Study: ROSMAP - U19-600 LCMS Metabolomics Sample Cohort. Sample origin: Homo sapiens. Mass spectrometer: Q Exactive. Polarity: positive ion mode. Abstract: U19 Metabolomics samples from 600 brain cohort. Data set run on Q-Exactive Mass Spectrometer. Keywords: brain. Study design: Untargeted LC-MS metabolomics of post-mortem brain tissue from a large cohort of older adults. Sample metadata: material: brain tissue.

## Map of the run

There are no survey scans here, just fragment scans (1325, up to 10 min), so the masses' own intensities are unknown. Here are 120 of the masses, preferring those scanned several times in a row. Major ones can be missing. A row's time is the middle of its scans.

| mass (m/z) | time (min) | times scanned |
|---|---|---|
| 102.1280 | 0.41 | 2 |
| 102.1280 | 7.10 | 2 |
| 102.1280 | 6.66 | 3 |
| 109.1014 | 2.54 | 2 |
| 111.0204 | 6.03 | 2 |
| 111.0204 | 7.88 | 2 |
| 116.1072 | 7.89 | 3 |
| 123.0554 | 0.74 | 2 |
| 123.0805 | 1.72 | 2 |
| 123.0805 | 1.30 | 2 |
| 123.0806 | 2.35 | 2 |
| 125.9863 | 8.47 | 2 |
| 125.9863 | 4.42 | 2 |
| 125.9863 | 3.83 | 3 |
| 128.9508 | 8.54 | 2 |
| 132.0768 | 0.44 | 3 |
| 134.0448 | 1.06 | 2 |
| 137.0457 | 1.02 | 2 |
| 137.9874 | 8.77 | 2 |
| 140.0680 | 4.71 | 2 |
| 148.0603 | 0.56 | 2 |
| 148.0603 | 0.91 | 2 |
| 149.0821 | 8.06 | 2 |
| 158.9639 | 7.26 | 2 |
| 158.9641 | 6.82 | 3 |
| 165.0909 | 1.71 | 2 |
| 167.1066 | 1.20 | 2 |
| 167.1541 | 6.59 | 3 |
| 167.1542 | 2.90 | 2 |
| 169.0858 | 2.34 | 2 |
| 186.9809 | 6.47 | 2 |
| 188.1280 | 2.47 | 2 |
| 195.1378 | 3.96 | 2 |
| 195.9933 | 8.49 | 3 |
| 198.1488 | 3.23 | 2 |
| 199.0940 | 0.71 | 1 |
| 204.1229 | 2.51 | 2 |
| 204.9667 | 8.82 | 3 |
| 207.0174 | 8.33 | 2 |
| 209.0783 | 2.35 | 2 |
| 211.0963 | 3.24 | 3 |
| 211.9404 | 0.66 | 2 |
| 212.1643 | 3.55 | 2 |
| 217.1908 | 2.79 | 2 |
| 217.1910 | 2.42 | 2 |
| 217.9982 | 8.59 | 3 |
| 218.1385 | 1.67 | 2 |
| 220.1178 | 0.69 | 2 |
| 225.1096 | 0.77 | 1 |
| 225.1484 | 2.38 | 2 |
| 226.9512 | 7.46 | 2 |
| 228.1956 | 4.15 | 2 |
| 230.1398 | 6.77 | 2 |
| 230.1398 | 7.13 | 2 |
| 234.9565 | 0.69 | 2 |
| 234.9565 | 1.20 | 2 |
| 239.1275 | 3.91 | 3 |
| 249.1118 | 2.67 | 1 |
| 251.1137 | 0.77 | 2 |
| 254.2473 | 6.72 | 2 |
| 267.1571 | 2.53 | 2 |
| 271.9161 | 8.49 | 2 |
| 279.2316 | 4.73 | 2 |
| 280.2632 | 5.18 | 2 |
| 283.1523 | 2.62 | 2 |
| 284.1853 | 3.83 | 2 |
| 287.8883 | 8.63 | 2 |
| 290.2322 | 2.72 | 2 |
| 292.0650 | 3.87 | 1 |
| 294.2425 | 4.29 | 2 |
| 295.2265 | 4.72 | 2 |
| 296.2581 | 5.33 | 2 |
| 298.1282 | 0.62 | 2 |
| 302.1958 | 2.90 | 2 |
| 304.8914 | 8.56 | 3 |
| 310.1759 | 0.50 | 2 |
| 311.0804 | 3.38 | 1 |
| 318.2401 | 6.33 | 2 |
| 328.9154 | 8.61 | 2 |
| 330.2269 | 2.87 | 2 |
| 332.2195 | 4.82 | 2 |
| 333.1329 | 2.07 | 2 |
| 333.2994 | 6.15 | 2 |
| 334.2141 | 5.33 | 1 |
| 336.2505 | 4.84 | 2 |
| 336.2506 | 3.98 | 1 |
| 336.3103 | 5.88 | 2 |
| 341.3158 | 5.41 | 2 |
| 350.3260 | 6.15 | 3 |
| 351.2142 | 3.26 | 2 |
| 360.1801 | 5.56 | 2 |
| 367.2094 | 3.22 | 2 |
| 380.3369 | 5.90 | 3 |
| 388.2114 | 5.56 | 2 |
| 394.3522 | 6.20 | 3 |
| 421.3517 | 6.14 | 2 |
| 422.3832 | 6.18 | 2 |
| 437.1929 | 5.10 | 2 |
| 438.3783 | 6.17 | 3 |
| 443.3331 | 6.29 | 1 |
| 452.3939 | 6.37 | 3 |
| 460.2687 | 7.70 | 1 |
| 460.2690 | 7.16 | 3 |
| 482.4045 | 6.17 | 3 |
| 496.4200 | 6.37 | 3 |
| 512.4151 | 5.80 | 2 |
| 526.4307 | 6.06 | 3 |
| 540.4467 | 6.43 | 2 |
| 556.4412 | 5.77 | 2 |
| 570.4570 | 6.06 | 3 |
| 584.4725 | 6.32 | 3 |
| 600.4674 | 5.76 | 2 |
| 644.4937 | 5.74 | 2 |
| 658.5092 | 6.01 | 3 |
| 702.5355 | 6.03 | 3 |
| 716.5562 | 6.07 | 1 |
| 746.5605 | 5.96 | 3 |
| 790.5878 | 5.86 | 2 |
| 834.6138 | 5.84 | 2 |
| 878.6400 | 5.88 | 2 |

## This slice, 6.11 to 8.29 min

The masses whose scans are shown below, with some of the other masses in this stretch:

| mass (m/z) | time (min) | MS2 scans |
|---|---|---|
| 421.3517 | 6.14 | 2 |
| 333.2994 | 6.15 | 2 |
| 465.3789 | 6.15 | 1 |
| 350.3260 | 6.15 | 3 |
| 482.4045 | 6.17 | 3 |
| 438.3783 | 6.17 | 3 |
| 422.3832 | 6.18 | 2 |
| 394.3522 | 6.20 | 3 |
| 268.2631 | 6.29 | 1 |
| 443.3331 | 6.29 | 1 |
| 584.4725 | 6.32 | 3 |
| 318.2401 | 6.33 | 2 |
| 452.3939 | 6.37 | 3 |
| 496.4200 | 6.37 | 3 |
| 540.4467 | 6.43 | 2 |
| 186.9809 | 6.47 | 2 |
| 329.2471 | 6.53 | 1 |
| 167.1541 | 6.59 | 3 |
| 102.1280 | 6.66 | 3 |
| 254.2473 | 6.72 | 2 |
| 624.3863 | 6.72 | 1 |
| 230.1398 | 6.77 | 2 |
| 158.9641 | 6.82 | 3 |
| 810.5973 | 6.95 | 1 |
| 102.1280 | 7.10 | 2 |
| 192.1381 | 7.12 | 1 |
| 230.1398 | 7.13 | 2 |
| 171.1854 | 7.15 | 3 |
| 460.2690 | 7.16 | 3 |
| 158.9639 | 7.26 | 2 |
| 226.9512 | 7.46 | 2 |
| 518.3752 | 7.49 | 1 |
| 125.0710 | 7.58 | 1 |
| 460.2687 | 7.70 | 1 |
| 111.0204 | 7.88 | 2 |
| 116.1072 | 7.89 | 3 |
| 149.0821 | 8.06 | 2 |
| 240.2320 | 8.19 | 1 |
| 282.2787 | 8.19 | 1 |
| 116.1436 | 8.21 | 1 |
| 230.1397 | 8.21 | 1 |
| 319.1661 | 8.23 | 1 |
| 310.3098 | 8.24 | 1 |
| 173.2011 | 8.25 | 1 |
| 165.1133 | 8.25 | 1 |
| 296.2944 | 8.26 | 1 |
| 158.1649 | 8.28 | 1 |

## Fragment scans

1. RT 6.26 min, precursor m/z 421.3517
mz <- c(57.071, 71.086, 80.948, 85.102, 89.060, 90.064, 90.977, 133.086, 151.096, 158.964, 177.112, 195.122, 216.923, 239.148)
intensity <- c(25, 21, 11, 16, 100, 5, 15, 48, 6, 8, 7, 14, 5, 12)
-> Ion C23H49O6+, likely [M+H]+ of C23H48O6; structure open.
Annotated peaks:
  m/z 239.148 C10H23O6+
  m/z 195.122 C8H19O5+
  m/z 151.096 C6H15O4+
  m/z 85.102 C6H13+
  m/z 71.086 C5H11+
  m/z 57.071 C4H9+
Candidates for C23H48O6 [M+H]+, with the chance of each:
  2-[2-[2-[2-(2-tridecoxyethoxy)ethoxy]ethoxy]ethoxy]ethanol, CCCCCCCCCCCCCOCCOCCOCCOCCOCCO: 48%
  something else: 52%

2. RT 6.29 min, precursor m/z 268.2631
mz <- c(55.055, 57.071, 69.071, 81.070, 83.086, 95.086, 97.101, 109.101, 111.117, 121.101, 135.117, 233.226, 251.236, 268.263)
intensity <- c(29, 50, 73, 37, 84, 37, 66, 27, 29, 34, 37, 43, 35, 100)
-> Ion formula C17H34NO+; adduct and structure open. Likely class: Fatty Acyls.
Annotated peaks:
  m/z 268.263 C17H34NO+ precursor
  m/z 233.226 C17H29+
  m/z 135.117 C10H15+
  m/z 121.101 C9H13+
  m/z 111.117 C8H15+
  m/z 109.101 C8H13+
  m/z 97.101 C7H13+
  m/z 95.086 C7H11+
  m/z 83.086 C6H11+
  m/z 81.070 C6H9+
  m/z 69.071 C5H9+
  m/z 57.071 C4H9+
  m/z 55.055 C4H7+

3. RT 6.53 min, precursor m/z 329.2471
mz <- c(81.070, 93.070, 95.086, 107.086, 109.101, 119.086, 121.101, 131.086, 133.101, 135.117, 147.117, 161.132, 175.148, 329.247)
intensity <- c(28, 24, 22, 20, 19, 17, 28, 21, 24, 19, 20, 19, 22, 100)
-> Ion formula C22H33O2+; adduct and structure open. Likely class: Fatty Acyls.
Annotated peaks:
  m/z 329.247 C22H33O2+ precursor
  m/z 175.148 C13H19+
  m/z 161.132 C12H17+
  m/z 147.117 C11H15+
  m/z 135.117 C10H15+
  m/z 133.101 C10H13+
  m/z 131.086 C10H11+
  m/z 121.101 C9H13+
  m/z 119.086 C9H11+
  m/z 109.101 C8H13+
  m/z 107.086 C8H11+
  m/z 95.086 C7H11+
  m/z 93.070 C7H9+
  m/z 81.070 C6H9+

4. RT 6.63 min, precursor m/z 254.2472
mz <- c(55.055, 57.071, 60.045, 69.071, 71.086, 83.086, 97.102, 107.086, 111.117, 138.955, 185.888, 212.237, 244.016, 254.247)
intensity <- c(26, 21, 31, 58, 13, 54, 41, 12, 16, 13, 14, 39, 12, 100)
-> Ion formula C16H32NO+; adduct and structure open.
Annotated peaks:
  m/z 254.247 C16H32NO+ precursor
  m/z 212.237 C14H30N+
  m/z 111.117 C8H15+
  m/z 107.086 C8H11+
  m/z 97.102 C7H13+
  m/z 83.086 C6H11+
  m/z 71.086 C5H11+
  m/z 69.071 C5H9+
  m/z 60.045 C2H6NO+
  m/z 57.071 C4H9+
  m/z 55.055 C4H7+
Candidates, with the chance of each:
  N-[(Z)-tetradec-9-enyl]acetamide, CCCCC=CCCCCCCCCNC(C)=O as [M+H]+: 17%
  N-(3-hydroxytetradecan-2-yl)acetamide, CCCCCCCCCCCC(O)C(C)NC(C)=O as [M+H-H2O]+: 11%
  something else: 72%

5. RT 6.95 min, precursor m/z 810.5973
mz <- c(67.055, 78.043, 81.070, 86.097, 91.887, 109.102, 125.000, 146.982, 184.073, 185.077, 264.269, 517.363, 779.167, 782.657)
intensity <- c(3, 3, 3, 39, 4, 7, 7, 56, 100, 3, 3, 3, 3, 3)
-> Ion C46H85NO8P+, likely [M+H]+ of C46H84NO8P; structure open.
Annotated peaks:
  m/z 184.073 C5H15NO4P+
  m/z 125.000 C2H6O4P+
  m/z 109.102 C8H13+
  m/z 86.097 C5H12N+

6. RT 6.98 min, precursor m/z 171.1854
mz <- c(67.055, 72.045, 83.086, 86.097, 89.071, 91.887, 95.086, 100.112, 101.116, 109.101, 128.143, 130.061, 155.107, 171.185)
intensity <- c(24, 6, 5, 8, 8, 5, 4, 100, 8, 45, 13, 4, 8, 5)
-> Ion C10H23N2+, likely [M+H]+ of C10H22N2; structure open.
Annotated peaks:
  m/z 171.185 C10H23N2+ precursor
  m/z 128.143 C8H18N+
  m/z 100.112 C6H14N+
  m/z 86.097 C5H12N+
  m/z 83.086 C6H11+
  m/z 67.055 C5H7+

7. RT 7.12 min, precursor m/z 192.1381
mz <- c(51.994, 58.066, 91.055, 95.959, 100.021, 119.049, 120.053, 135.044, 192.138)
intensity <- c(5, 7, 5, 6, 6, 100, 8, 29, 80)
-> Ion formula C12H18NO+; adduct and structure open.
Annotated peaks:
  m/z 192.138 C12H18NO+ precursor
  m/z 119.049 C8H7O+
  m/z 91.055 C7H7+
  m/z 58.066 C3H8N+

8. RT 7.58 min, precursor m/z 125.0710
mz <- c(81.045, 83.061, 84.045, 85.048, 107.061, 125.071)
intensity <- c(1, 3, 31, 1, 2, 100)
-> Ion formula C6H9N2O+; adduct and structure open.
Annotated peaks:
  m/z 125.071 C6H9N2O+ precursor
  m/z 107.061 C6H7N2+
  m/z 84.045 C4H6NO+
  m/z 83.061 C4H7N2+

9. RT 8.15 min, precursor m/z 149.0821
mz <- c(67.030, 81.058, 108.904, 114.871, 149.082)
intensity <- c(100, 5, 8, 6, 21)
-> Ion C7H9N4+, likely [M+H]+ of C7H8N4; structure open.
Annotated peaks:
  m/z 149.082 C7H9N4+ precursor
  m/z 67.030 C3H3N2+
Candidates for C7H8N4 [M+H]+, with the chance of each:
  2-prop-2-ynylpyrimidine-4,6-diamine, C#CCc1nc(N)cc(N)n1: 5%
  4-amino-2-ethylpyrimidine-5-carbonitrile, CCc1ncc(C#N)c(N)n1: 4%
  3,4-dimethylpyrazolo[5,1-c][1,2,4]triazine, Cc1nnc2ccnn2c1C: 3%
  something else: 88%

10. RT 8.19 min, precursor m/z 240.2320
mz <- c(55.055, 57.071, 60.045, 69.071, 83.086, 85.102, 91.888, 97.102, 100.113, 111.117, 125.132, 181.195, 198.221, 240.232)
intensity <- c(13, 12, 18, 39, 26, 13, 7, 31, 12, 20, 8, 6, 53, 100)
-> Ion formula C15H30NO+; adduct and structure open.
Annotated peaks:
  m/z 240.232 C15H30NO+ precursor
  m/z 198.221 C13H28N+
  m/z 181.195 C13H25+
  m/z 125.132 C9H17+
  m/z 111.117 C8H15+
  m/z 100.113 C6H14N+
  m/z 97.102 C7H13+
  m/z 85.102 C6H13+
  m/z 83.086 C6H11+
  m/z 69.071 C5H9+
  m/z 60.045 C2H6NO+
  m/z 57.071 C4H9+
  m/z 55.055 C4H7+

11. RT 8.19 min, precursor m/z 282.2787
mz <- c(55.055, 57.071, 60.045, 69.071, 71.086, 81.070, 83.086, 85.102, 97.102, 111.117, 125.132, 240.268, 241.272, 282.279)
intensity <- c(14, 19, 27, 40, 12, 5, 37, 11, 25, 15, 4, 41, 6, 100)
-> Ion formula C18H36NO+; adduct and structure open.
Annotated peaks:
  m/z 282.279 C18H36NO+ precursor
  m/z 240.268 C16H34N+
  m/z 125.132 C9H17+
  m/z 111.117 C8H15+
  m/z 97.102 C7H13+
  m/z 85.102 C6H13+
  m/z 83.086 C6H11+
  m/z 81.070 C6H9+
  m/z 71.086 C5H11+
  m/z 69.071 C5H9+
  m/z 60.045 C2H6NO+
  m/z 57.071 C4H9+
  m/z 55.055 C4H7+
Candidates, with the chance of each:
  N-[(E)-hexadec-2-enyl]acetamide, CCCCCCCCCCCCCC=CCNC(C)=O as [M+H]+: 27%
  N-[(2S,3R)-3-hydroxyhexadecan-2-yl]acetamide, CCCCCCCCCCCCCC(O)C(C)NC(C)=O as [M+H-H2O]+: 8%
  something else: 65%

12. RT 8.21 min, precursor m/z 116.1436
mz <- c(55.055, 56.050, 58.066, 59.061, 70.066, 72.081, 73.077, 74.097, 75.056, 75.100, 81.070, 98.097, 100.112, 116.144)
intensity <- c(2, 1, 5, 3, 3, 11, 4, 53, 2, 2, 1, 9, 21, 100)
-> Ion C7H18N+, likely [M+H]+ of C7H17N; structure open. Likely class: Organonitrogen compounds.
Annotated peaks:
  m/z 116.144 C7H18N+ precursor
  m/z 100.112 C6H14N+
  m/z 74.097 C4H12N+
  m/z 72.081 C4H10N+
  m/z 58.066 C3H8N+
Candidates for C7H17N [M+H]+, with the chance of each:
  N,N-diethylpropan-2-amine, CCN(CC)C(C)C: 10%
  CCCN(CC)CC: 6%
  something else: 84%

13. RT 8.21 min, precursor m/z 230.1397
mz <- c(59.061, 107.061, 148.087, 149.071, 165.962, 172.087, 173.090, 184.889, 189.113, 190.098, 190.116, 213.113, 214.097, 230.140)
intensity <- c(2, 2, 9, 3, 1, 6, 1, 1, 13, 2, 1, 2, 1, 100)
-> Ion formula C12H16N5+; adduct and structure open.
Annotated peaks:
  m/z 230.140 C12H16N5+ precursor
  m/z 213.113 C12H13N4+
  m/z 189.113 C10H13N4+
  m/z 172.087 C10H10N3+
  m/z 149.071 C6H7N5+•
  m/z 148.087 C8H10N3+
  m/z 107.061 C6H7N2+
  m/z 59.061 C2H7N2+

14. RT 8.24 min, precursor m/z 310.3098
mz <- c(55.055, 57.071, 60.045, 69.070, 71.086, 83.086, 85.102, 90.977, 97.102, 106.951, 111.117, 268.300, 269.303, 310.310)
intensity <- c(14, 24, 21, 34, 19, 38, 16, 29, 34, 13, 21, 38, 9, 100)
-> Ion formula C20H40NO+; adduct and structure open.
Annotated peaks:
  m/z 310.310 C20H40NO+ precursor
  m/z 268.300 C18H38N+
  m/z 111.117 C8H15+
  m/z 97.102 C7H13+
  m/z 85.102 C6H13+
  m/z 83.086 C6H11+
  m/z 71.086 C5H11+
  m/z 69.070 C5H9+
  m/z 60.045 C2H6NO+
  m/z 57.071 C4H9+
  m/z 55.055 C4H7+

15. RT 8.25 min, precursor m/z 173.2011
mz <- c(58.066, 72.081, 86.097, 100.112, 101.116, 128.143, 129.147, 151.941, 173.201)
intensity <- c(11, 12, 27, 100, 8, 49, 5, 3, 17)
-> Ion C10H25N2+, likely [M+H]+ of C10H24N2; structure open.
Annotated peaks:
  m/z 173.201 C10H25N2+ precursor
  m/z 128.143 C8H18N+
  m/z 100.112 C6H14N+
  m/z 86.097 C5H12N+
  m/z 72.081 C4H10N+
  m/z 58.066 C3H8N+
Candidates for C10H24N2 [M+H]+, with the chance of each:
  1-N,1-N,3-N-triethylbutane-1,3-diamine, CCNC(C)CCN(CC)CC: 11%
  something else: 89%

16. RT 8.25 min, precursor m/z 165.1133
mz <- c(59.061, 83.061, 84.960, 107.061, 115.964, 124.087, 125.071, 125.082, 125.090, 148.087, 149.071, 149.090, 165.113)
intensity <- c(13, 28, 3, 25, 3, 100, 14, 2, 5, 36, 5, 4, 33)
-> Ion formula C8H13N4+; adduct and structure open.
Annotated peaks:
  m/z 165.113 C8H13N4+ precursor
  m/z 148.087 C8H10N3+
  m/z 124.087 C6H10N3+
  m/z 107.061 C6H7N2+
  m/z 83.061 C4H7N2+
  m/z 59.061 C2H7N2+

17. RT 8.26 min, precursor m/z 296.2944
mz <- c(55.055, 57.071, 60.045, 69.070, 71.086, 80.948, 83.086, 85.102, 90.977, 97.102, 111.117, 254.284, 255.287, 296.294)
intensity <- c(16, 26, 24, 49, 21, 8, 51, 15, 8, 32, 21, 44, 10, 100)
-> Ion formula C19H38NO+; adduct and structure open.
Annotated peaks:
  m/z 296.294 C19H38NO+ precursor
  m/z 254.284 C17H36N+
  m/z 111.117 C8H15+
  m/z 97.102 C7H13+
  m/z 85.102 C6H13+
  m/z 83.086 C6H11+
  m/z 71.086 C5H11+
  m/z 69.070 C5H9+
  m/z 60.045 C2H6NO+
  m/z 57.071 C4H9+
  m/z 55.055 C4H7+

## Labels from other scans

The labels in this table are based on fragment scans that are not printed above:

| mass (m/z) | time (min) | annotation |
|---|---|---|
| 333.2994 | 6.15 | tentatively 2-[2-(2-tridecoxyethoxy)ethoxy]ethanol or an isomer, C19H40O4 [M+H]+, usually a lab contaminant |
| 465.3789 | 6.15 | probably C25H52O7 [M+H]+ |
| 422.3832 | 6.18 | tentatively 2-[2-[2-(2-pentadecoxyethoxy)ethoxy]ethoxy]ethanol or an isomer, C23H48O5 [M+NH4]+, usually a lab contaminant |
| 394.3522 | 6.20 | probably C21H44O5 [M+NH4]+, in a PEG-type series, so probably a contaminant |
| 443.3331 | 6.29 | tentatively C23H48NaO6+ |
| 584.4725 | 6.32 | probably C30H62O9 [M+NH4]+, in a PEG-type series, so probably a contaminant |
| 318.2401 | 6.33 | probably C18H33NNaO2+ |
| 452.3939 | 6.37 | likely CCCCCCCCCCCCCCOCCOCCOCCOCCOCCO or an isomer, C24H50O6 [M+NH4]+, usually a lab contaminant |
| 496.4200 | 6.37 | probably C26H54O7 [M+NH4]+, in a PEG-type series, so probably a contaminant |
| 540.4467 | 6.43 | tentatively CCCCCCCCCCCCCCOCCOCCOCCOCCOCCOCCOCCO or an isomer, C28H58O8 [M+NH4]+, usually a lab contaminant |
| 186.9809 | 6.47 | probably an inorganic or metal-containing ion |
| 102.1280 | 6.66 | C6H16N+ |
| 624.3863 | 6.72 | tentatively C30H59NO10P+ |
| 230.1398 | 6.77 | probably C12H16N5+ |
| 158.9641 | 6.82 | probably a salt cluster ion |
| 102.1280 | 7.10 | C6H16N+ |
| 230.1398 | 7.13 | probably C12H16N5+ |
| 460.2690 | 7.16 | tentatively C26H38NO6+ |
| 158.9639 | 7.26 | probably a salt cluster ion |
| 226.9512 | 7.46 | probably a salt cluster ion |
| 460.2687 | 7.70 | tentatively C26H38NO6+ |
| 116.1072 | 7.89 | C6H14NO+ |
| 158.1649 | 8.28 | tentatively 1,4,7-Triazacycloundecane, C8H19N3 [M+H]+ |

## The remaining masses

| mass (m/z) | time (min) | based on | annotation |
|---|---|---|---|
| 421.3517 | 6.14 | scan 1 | probably C23H48O6 [M+H]+ |
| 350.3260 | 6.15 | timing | probably [M+NH4]+ of the molecule that gives 333.2994 (tentatively 2-[2-(2-tridecoxyethoxy)ethoxy]ethanol or an isomer), usually a lab contaminant |
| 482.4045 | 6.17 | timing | probably [M+NH4]+ of the molecule that gives 465.3789 (C25H52O7) |
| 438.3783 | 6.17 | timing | probably [M+NH4]+ of the molecule that gives 421.3517 (C23H48O6) |
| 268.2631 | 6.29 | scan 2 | C17H34NO+ |
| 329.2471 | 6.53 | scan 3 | C22H33O2+ |
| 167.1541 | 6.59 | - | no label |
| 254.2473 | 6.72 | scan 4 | C16H32NO+ |
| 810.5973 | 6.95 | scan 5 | probably C46H84NO8P [M+H]+ |
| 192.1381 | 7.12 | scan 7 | C12H18NO+ |
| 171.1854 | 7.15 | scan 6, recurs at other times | probably C10H22N2 [M+H]+ (perhaps background, or a peak's tail) |
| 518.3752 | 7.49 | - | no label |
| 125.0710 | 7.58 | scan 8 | C6H9N2O+ |
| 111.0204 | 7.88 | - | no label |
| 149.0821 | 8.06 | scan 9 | probably C7H8N4 [M+H]+ |
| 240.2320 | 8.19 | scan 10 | C15H30NO+ |
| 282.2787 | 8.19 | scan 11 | C18H36NO+ |
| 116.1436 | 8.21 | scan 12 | probably C7H17N [M+H]+ |
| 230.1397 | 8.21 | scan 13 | C12H16N5+ |
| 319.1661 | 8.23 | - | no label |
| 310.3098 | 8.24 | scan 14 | C20H40NO+ |
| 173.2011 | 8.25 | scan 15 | probably C10H24N2 [M+H]+ |
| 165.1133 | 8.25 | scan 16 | C8H13N4+ |
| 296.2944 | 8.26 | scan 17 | C19H38NO+ |

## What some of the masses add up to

- At 6.14 min, 2 masses probably come from one molecule, C23H48O6: 421.3517 [M+H]+ and 438.3783 [M+NH4]+.
- At 6.15 min, 2 masses probably come from one molecule, tentatively 2-[2-(2-tridecoxyethoxy)ethoxy]ethanol or an isomer (C19H40O4), usually a lab contaminant: 333.2994 [M+H]+ and 350.3260 [M+NH4]+.
- At 6.15 min, 2 masses probably come from one molecule, C25H52O7: 465.3789 [M+H]+ and 482.4045 [M+NH4]+.